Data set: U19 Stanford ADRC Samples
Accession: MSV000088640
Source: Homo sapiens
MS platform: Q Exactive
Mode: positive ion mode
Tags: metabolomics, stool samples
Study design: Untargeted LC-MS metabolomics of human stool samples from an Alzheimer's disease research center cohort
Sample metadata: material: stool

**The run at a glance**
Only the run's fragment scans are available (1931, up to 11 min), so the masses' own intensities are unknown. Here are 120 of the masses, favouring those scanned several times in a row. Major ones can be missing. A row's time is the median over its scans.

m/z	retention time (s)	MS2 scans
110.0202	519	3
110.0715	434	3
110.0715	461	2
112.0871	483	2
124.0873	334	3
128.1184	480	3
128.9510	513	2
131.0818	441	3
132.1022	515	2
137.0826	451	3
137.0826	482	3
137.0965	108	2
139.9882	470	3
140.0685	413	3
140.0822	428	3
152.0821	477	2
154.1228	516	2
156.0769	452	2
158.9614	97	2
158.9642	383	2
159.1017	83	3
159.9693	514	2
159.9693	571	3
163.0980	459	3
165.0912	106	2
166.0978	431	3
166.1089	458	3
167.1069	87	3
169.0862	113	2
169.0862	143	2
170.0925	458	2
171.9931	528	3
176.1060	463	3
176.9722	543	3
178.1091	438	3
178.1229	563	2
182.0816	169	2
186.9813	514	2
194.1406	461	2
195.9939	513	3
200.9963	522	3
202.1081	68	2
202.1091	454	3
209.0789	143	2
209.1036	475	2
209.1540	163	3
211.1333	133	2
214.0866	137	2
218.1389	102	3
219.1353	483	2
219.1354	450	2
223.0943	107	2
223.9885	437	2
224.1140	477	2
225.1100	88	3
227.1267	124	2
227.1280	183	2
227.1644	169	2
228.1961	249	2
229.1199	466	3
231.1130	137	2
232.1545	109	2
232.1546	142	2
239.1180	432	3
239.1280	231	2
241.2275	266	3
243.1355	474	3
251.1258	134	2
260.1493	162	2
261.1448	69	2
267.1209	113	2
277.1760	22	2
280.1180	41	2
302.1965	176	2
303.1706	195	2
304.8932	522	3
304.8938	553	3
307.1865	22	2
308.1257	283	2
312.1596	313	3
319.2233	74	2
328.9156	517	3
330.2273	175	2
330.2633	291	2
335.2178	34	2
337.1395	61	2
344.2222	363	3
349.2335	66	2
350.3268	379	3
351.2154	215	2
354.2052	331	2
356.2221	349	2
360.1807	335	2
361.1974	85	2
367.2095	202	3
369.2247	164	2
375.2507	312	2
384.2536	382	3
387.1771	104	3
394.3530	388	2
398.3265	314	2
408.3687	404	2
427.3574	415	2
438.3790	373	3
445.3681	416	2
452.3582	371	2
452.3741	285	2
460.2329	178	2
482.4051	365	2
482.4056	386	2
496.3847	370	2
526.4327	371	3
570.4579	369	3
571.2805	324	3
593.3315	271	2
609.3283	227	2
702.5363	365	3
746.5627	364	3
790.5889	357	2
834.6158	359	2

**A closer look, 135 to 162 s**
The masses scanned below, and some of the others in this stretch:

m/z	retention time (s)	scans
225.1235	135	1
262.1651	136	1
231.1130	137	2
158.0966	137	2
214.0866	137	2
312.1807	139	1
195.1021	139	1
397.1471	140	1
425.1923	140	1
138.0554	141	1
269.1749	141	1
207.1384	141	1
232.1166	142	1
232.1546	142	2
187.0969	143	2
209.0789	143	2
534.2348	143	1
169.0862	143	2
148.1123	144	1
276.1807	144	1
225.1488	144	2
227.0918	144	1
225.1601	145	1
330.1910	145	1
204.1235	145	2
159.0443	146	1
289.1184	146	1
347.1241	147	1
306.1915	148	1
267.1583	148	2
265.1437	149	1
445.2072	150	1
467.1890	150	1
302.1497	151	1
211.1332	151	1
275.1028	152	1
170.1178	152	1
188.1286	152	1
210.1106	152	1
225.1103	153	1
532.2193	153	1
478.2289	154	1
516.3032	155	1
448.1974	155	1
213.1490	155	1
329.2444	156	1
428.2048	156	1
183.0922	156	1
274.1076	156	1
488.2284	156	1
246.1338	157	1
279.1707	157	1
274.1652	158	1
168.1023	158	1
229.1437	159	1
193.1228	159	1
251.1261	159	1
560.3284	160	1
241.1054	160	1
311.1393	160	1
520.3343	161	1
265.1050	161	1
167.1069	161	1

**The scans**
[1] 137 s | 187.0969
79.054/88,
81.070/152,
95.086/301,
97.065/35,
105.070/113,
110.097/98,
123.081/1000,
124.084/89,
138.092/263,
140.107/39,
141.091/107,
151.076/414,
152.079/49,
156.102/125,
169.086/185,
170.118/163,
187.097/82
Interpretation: Assigned ions: 169.086 C9H13O3+, 151.076 C9H11O2+, 123.081 C8H11O+, 105.070 C8H9+, 95.086 C7H11+, 81.070 C6H9+. Composition C9H15O4+; not identified further.

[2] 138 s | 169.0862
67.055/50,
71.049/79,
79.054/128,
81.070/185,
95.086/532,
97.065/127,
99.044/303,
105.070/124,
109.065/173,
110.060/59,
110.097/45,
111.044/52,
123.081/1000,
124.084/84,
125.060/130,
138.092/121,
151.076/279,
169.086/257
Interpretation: Assigned ions: 151.076 C9H11O2+, 123.081 C8H11O+, 109.065 C7H9O+, 99.044 C5H7O2+, 95.086 C7H11+, 81.070 C6H9+. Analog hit: Terrein | CCCC1CC(=O)C(=O)C1=O | [M+H]+ | delta +14.0157 | +CH2. (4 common, 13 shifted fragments) Ion C9H13O3+, neutral C9H12O3. The formula is firmer than the structure.

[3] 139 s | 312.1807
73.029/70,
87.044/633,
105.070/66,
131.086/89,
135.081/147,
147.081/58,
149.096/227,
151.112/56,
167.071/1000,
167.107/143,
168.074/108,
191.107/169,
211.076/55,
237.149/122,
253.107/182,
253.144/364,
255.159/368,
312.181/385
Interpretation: Assigned ions: 255.159 C14H23O4+, 167.071 C9H11O3+, 87.044 C4H7O2+. Composition C16H26NO5+; not identified further.

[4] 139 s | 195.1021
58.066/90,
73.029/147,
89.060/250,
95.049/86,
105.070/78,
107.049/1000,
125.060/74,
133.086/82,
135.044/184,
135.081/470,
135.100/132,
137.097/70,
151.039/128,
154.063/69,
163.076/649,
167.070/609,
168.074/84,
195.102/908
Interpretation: Assigned product ions: 163.076 C10H11O2+, 107.049 C7H7O+. Composition C11H15O3+; not identified further.
Chance of each structure for C11H14O3 [M+H]+: 2,6-Dimethoxy-4-(1-propenyl)phenol, CC=Cc1cc(OC)c(O)c(OC)c1 0.15; none of these 0.85

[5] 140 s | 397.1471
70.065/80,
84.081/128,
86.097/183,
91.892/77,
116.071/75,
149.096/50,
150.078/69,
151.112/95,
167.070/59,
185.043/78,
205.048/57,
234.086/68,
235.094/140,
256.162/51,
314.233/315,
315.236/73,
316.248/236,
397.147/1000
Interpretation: Losses from the precursor: C6H10O5 to 235.094. Low-mass fragments fit 151.112 C10H15O+, 116.071 C5H10NO2+, 86.097 C5H12N+, 84.081 C5H10N+, 70.065 C4H8N+. Possible markers: 86.097 (leucine or isoleucine immonium), 84.081 (lysine or pipecolate immonium), 70.065 (proline immonium).

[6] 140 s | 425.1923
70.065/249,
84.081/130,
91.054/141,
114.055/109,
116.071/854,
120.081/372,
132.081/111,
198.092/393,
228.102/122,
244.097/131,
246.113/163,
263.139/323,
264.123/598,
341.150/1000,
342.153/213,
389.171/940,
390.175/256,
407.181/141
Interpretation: Fragment formulas: 389.171 C20H25N2O6+, 341.150 C19H21N2O4+. C20H29N2O8+; most likely C20H28N2O8 as [M+H]+. No structure assigned. Likely class: Carboxylic acids and derivatives.
Chance of each structure for C20H28N2O8 [M+H]+: O=C(CNC(Cc1ccccc1)C(=O)N1CCCC1C(=O)O)C(O)C(O)C(O)CO (in silico) 0.13; O=C(O)C1CCCN1C(=O)C(Cc1ccccc1)NCC1(O)OC(CO)C(O)C1O (in silico) 0.04; none of these 0.83

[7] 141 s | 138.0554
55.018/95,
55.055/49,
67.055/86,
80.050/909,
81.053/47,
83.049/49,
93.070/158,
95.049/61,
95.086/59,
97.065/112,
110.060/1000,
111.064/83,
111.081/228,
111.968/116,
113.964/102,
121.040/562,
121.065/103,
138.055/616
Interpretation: Assigned ions: 110.060 C6H8NO+, 80.050 C5H6N+, 55.018 C3H3O+. Composition C7H8NO2+; not identified further.

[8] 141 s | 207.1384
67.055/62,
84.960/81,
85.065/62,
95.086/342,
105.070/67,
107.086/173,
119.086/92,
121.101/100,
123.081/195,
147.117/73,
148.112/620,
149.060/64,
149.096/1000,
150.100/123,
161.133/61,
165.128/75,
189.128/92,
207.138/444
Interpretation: Peaks explained: 149.096 C10H13O+, 123.081 C8H11O+, 121.101 C9H13+, 119.086 C9H11+, 107.086 C8H11+, 95.086 C7H11+. C13H19O2+; most likely C13H18O2 as [M+H]+. No structure assigned.

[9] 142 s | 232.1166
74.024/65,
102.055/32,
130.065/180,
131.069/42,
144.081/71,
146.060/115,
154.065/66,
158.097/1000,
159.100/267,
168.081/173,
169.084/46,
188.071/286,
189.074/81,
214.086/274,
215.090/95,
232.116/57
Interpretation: [M+H]+ of C13H14N2O2; best candidate, uncertain: Tetrahydroharman-3-carboxylic acid, CC1NC(C(=O)O)Cc2c1[nH]c1ccccc21. Likely class: Harmala alkaloids. The selected precursor is its M+1 isotope peak.

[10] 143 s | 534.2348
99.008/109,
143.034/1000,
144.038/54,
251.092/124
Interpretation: Low-mass fragments fit 143.034 C6H7O4+, 99.008 C4H3O3+.

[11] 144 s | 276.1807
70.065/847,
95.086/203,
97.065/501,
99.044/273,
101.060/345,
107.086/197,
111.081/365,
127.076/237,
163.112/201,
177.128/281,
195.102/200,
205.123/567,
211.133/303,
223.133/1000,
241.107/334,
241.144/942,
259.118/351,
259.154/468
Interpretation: Peaks explained: 259.154 C13H23O5+, 241.144 C13H21O4+, 223.133 C13H19O3+, 205.123 C13H17O2+, 111.081 C7H11O+, 97.065 C6H9O+. Composition C13H26NO5+; not identified further.

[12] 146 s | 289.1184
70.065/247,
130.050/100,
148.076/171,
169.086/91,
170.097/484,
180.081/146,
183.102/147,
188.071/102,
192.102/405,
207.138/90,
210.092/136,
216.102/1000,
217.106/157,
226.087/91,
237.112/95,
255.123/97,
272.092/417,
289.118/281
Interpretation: Losses from the precursor: NH3 to 272.092. C15H17N2O4+; most likely C15H16N2O4 as [M+H]+. No structure assigned. A better scan would help confirm this.
Chance of each structure for C15H16N2O4 [M+H]+: O=C(O)CCC1NC(C(=O)O)Cc2c1[nH]c1ccccc21 0.31; none of these 0.69

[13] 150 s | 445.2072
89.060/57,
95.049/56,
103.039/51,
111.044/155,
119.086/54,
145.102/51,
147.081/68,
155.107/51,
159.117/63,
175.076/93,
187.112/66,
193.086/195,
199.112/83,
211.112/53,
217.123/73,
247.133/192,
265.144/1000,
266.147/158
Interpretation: Peaks explained: 265.144 C15H21O4+, 247.133 C15H19O3+, 193.086 C11H13O3+. [M+H]+ of C21H32O10; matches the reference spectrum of CC(C=CC1(O)C2(C)COC1(C)CC(OC1OC(CO)C(O)C(O)C1O)C2)=CC(=O)O. Stereochemistry is not determined. Class: Prenol lipids.

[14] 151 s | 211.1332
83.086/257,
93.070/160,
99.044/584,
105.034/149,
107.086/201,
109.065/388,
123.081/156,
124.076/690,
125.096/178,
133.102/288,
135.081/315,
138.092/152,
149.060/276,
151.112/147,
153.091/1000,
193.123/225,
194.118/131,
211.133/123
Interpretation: Assigned product ions: 153.091 C9H13O2+, 109.065 C7H9O+, 99.044 C5H7O2+. C12H19O3+; most likely C12H18O3 as [M+H]+. No structure assigned.

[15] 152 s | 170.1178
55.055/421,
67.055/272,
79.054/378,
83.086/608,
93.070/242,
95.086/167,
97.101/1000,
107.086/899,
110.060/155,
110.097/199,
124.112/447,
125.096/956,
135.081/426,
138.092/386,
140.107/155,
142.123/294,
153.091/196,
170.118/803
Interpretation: Composition C9H16NO2+; not identified further.

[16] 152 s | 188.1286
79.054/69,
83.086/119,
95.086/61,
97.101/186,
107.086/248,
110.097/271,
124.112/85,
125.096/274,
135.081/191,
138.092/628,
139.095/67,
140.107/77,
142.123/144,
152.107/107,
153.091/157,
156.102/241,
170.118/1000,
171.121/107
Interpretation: Peaks explained: 170.118 C9H16NO2+, 138.092 C8H12NO+, 125.096 C8H13O+, 110.097 C7H12N+. C9H18NO3+; most likely C9H17NO3 as [M+H]+. No structure assigned.

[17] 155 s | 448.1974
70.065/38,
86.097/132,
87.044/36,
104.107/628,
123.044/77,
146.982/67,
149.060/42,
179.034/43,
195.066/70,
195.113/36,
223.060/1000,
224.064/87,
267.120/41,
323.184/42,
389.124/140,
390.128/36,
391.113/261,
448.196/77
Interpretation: Losses from the precursor: C3H9N to 389.124. Fragments: 389.124 C20H21O8+, 223.060 C11H11O5+, 104.107 C5H14NO+, 86.097 C5H12N+. Tentative composition C23H30NO8+.

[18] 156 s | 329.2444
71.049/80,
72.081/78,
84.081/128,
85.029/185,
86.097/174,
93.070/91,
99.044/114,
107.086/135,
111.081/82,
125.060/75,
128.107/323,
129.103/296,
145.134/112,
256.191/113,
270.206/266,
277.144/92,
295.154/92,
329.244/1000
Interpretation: Low-mass fragments fit 129.103 C6H13N2O+, 128.107 C7H14NO+, 107.086 C8H11+, 86.097 C5H12N+, 85.029 C4H5O2+. Possible markers: 86.097 (leucine or isoleucine immonium). Formula candidates: C17H33N2O4+ 0.37.

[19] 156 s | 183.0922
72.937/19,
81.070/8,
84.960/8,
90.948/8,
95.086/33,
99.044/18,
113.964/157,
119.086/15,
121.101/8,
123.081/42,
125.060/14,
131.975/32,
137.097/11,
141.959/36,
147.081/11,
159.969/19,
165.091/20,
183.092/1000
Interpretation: Low-mass fragments fit 121.101 C9H13+, 119.086 C9H11+, 95.086 C7H11+, 81.070 C6H9+.

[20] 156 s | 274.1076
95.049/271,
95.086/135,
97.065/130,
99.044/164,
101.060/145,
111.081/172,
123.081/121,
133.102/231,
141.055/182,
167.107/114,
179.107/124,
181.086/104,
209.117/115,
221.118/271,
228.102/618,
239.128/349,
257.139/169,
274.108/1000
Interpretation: Losses from the precursor: CH2O2 to 228.102. Fragment formulas: 228.102 C14H14NO2+, 141.055 C7H9O3+, 133.102 C10H13+, 111.081 C7H11O+, 99.044 C5H7O2+, 95.049 C6H7O+. Tentative composition C15H16NO4+.

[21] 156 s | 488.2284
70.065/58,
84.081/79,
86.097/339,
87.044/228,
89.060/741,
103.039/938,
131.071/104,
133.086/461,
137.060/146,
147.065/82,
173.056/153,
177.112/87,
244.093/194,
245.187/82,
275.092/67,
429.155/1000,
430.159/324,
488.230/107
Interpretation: Losses from the precursor: C3H9N to 429.155. Low-mass fragments fit 133.086 C6H13O3+, 103.039 C4H7O3+, 89.060 C4H9O2+, 87.044 C4H7O2+, 86.097 C5H12N+. Possible markers: 133.086 (polyethylene glycol unit), 89.060 (polyethylene glycol unit), 86.097 (leucine or isoleucine immonium).

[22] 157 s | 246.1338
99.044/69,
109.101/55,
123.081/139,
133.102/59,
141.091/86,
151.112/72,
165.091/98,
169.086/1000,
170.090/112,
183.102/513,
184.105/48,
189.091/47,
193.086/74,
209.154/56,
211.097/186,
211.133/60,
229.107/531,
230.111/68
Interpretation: Assigned ions: 229.107 C11H17O5+, 211.097 C11H15O4+, 183.102 C10H15O3+, 169.086 C9H13O3+, 165.091 C10H13O2+, 123.081 C8H11O+. C11H20NO5+; most likely C11H16O5 as [M+NH4]+. No structure assigned.

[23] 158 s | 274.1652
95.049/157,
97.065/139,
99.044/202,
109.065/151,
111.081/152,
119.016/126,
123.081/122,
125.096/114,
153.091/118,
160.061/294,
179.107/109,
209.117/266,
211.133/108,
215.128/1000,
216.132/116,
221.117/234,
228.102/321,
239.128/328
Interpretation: Fragments: 239.128 C13H19O4+, 215.128 C11H19O4+, 209.117 C12H17O3+, 160.061 C6H10NO4+. Composition C13H24NO5+; not identified further.

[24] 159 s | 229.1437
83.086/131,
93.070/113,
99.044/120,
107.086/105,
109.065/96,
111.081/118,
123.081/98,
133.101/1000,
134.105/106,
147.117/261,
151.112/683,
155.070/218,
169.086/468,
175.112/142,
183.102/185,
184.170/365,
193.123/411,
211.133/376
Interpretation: Fragments: 193.123 C12H17O2+, 169.086 C9H13O3+, 151.112 C10H15O+, 133.101 C10H13+. C12H21O4+; most likely C12H20O4 as [M+H]+. No structure assigned.

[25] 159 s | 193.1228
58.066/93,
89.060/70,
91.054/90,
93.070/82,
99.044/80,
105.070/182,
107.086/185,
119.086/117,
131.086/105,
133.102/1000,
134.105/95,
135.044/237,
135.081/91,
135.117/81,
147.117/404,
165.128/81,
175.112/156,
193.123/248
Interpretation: Appears at about the same time as scan 24, and the two masses fit one molecule, C12H20O4, as [M+H]+ there and [M+H-2H2O]+ here. That would make the ion C12H17O2+.

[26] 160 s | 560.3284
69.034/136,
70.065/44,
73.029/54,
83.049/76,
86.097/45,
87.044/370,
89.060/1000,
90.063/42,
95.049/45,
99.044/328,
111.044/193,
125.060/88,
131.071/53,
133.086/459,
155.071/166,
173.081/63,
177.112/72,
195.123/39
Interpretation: Fragment formulas: 133.086 C6H13O3+, 89.060 C4H9O2+, 87.044 C4H7O2+. C24H50NO13+; most likely C24H46O13 as [M+NH4]+. No structure assigned.

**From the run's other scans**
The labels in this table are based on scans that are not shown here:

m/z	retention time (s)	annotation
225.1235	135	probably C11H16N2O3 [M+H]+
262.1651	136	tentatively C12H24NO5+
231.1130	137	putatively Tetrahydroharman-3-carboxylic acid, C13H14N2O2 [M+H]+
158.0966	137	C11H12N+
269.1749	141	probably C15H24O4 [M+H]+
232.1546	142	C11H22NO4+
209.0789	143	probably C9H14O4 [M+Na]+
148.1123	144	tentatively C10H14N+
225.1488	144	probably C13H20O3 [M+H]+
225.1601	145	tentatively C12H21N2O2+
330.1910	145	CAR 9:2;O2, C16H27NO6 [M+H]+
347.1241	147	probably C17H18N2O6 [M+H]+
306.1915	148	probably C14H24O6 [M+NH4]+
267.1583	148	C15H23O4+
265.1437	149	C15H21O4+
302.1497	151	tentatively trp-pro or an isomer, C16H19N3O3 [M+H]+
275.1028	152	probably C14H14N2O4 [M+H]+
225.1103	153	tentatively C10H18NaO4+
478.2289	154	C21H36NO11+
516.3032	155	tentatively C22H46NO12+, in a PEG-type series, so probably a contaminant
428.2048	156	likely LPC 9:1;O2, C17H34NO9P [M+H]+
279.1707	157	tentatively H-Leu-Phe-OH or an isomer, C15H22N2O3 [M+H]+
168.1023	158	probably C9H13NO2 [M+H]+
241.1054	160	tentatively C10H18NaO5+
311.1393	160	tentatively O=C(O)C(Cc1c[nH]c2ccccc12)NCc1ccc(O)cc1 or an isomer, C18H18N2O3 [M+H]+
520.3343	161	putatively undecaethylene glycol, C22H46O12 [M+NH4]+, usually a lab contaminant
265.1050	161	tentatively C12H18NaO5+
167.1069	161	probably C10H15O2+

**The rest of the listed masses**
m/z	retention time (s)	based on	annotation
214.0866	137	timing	probably [M+H-NH3]+ of the molecule that gives 231.1130 (putatively Tetrahydroharman-3-carboxylic acid)
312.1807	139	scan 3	C16H26NO5+
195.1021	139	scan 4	C11H15O3+
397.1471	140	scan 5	unassigned
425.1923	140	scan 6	probably C20H28N2O8 [M+H]+
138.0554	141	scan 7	C7H8NO2+
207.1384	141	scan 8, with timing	probably [M+H-H2O]+ of the molecule that gives 225.1488 (C13H20O3)
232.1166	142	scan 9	perhaps an isotope peak of C13H15N2O2+
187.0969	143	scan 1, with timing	probably [M+H]+ of the molecule that gives 209.0789 (C9H14O4)
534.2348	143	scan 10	unassigned
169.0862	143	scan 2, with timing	probably [M+H-H2O]+ of the molecule that gives 209.0789 (C9H14O4)
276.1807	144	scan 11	C13H26NO5+
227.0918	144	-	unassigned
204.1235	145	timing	probably [M+NH4]+ of the molecule that gives 209.0789 (C9H14O4)
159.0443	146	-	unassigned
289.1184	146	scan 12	probably C15H16N2O4 [M+H]+
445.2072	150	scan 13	putatively CC(C=CC1(O)C2(C)COC1(C)CC(OC1OC(CO)C(O)C(O)C1O)C2)=CC(=O)O or an isomer, C21H32O10 [M+H]+
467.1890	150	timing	probably [M+Na]+ of the molecule that gives 445.2072 (C21H32O10)
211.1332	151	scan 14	probably C12H18O3 [M+H]+
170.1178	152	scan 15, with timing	probably [M+H-H2O]+ of the molecule that gives 188.1286 (C9H17NO3)
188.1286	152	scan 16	probably C9H17NO3 [M+H]+
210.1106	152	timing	probably [M+Na]+ of the molecule that gives 188.1286 (C9H17NO3)
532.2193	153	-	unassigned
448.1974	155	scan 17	tentatively C23H30NO8+
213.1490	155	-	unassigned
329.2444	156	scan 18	unassigned
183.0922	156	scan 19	unassigned
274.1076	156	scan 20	tentatively C15H16NO4+
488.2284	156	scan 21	unassigned
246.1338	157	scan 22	probably C11H16O5 [M+NH4]+
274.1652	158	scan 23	C13H24NO5+
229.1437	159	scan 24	probably C12H20O4 [M+H]+
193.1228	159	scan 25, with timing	probably [M+H-2H2O]+ of the molecule that gives 229.1437 (C12H20O4)
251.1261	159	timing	probably [M+Na]+ of the molecule that gives 229.1437 (C12H20O4)
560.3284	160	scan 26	probably C24H46O13 [M+NH4]+, in a PEG-type series, so probably a contaminant

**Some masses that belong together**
- At 137 s, 2 masses probably come from one molecule, putatively Tetrahydroharman-3-carboxylic acid (C13H14N2O2): 231.1130 [M+H]+ and 214.0866 [M+H-NH3]+.
- At 143 s, 4 masses probably come from one molecule, C9H14O4: 209.0789 [M+Na]+, 187.0969 [M+H]+, 204.1235 [M+NH4]+ and 169.0862 [M+H-H2O]+.
- At 144 s, 2 masses probably come from one molecule, C13H20O3: 225.1488 [M+H]+ and 207.1384 [M+H-H2O]+.
- At 150 s, 2 masses probably come from one molecule, putatively CC(C=CC1(O)C2(C)COC1(C)CC(OC1OC(CO)C(O)C(O)C1O)C2)=CC(=O)O or an isomer (C21H32O10): 445.2072 [M+H]+ and 467.1890 [M+Na]+.
- At 152 s, 3 masses probably come from one molecule, C9H17NO3: 188.1286 [M+H]+, 210.1106 [M+Na]+ and 170.1178 [M+H-H2O]+.
- At 159 s, 3 masses probably come from one molecule, C12H20O4: 229.1437 [M+H]+, 251.1261 [M+Na]+ and 193.1228 [M+H-2H2O]+.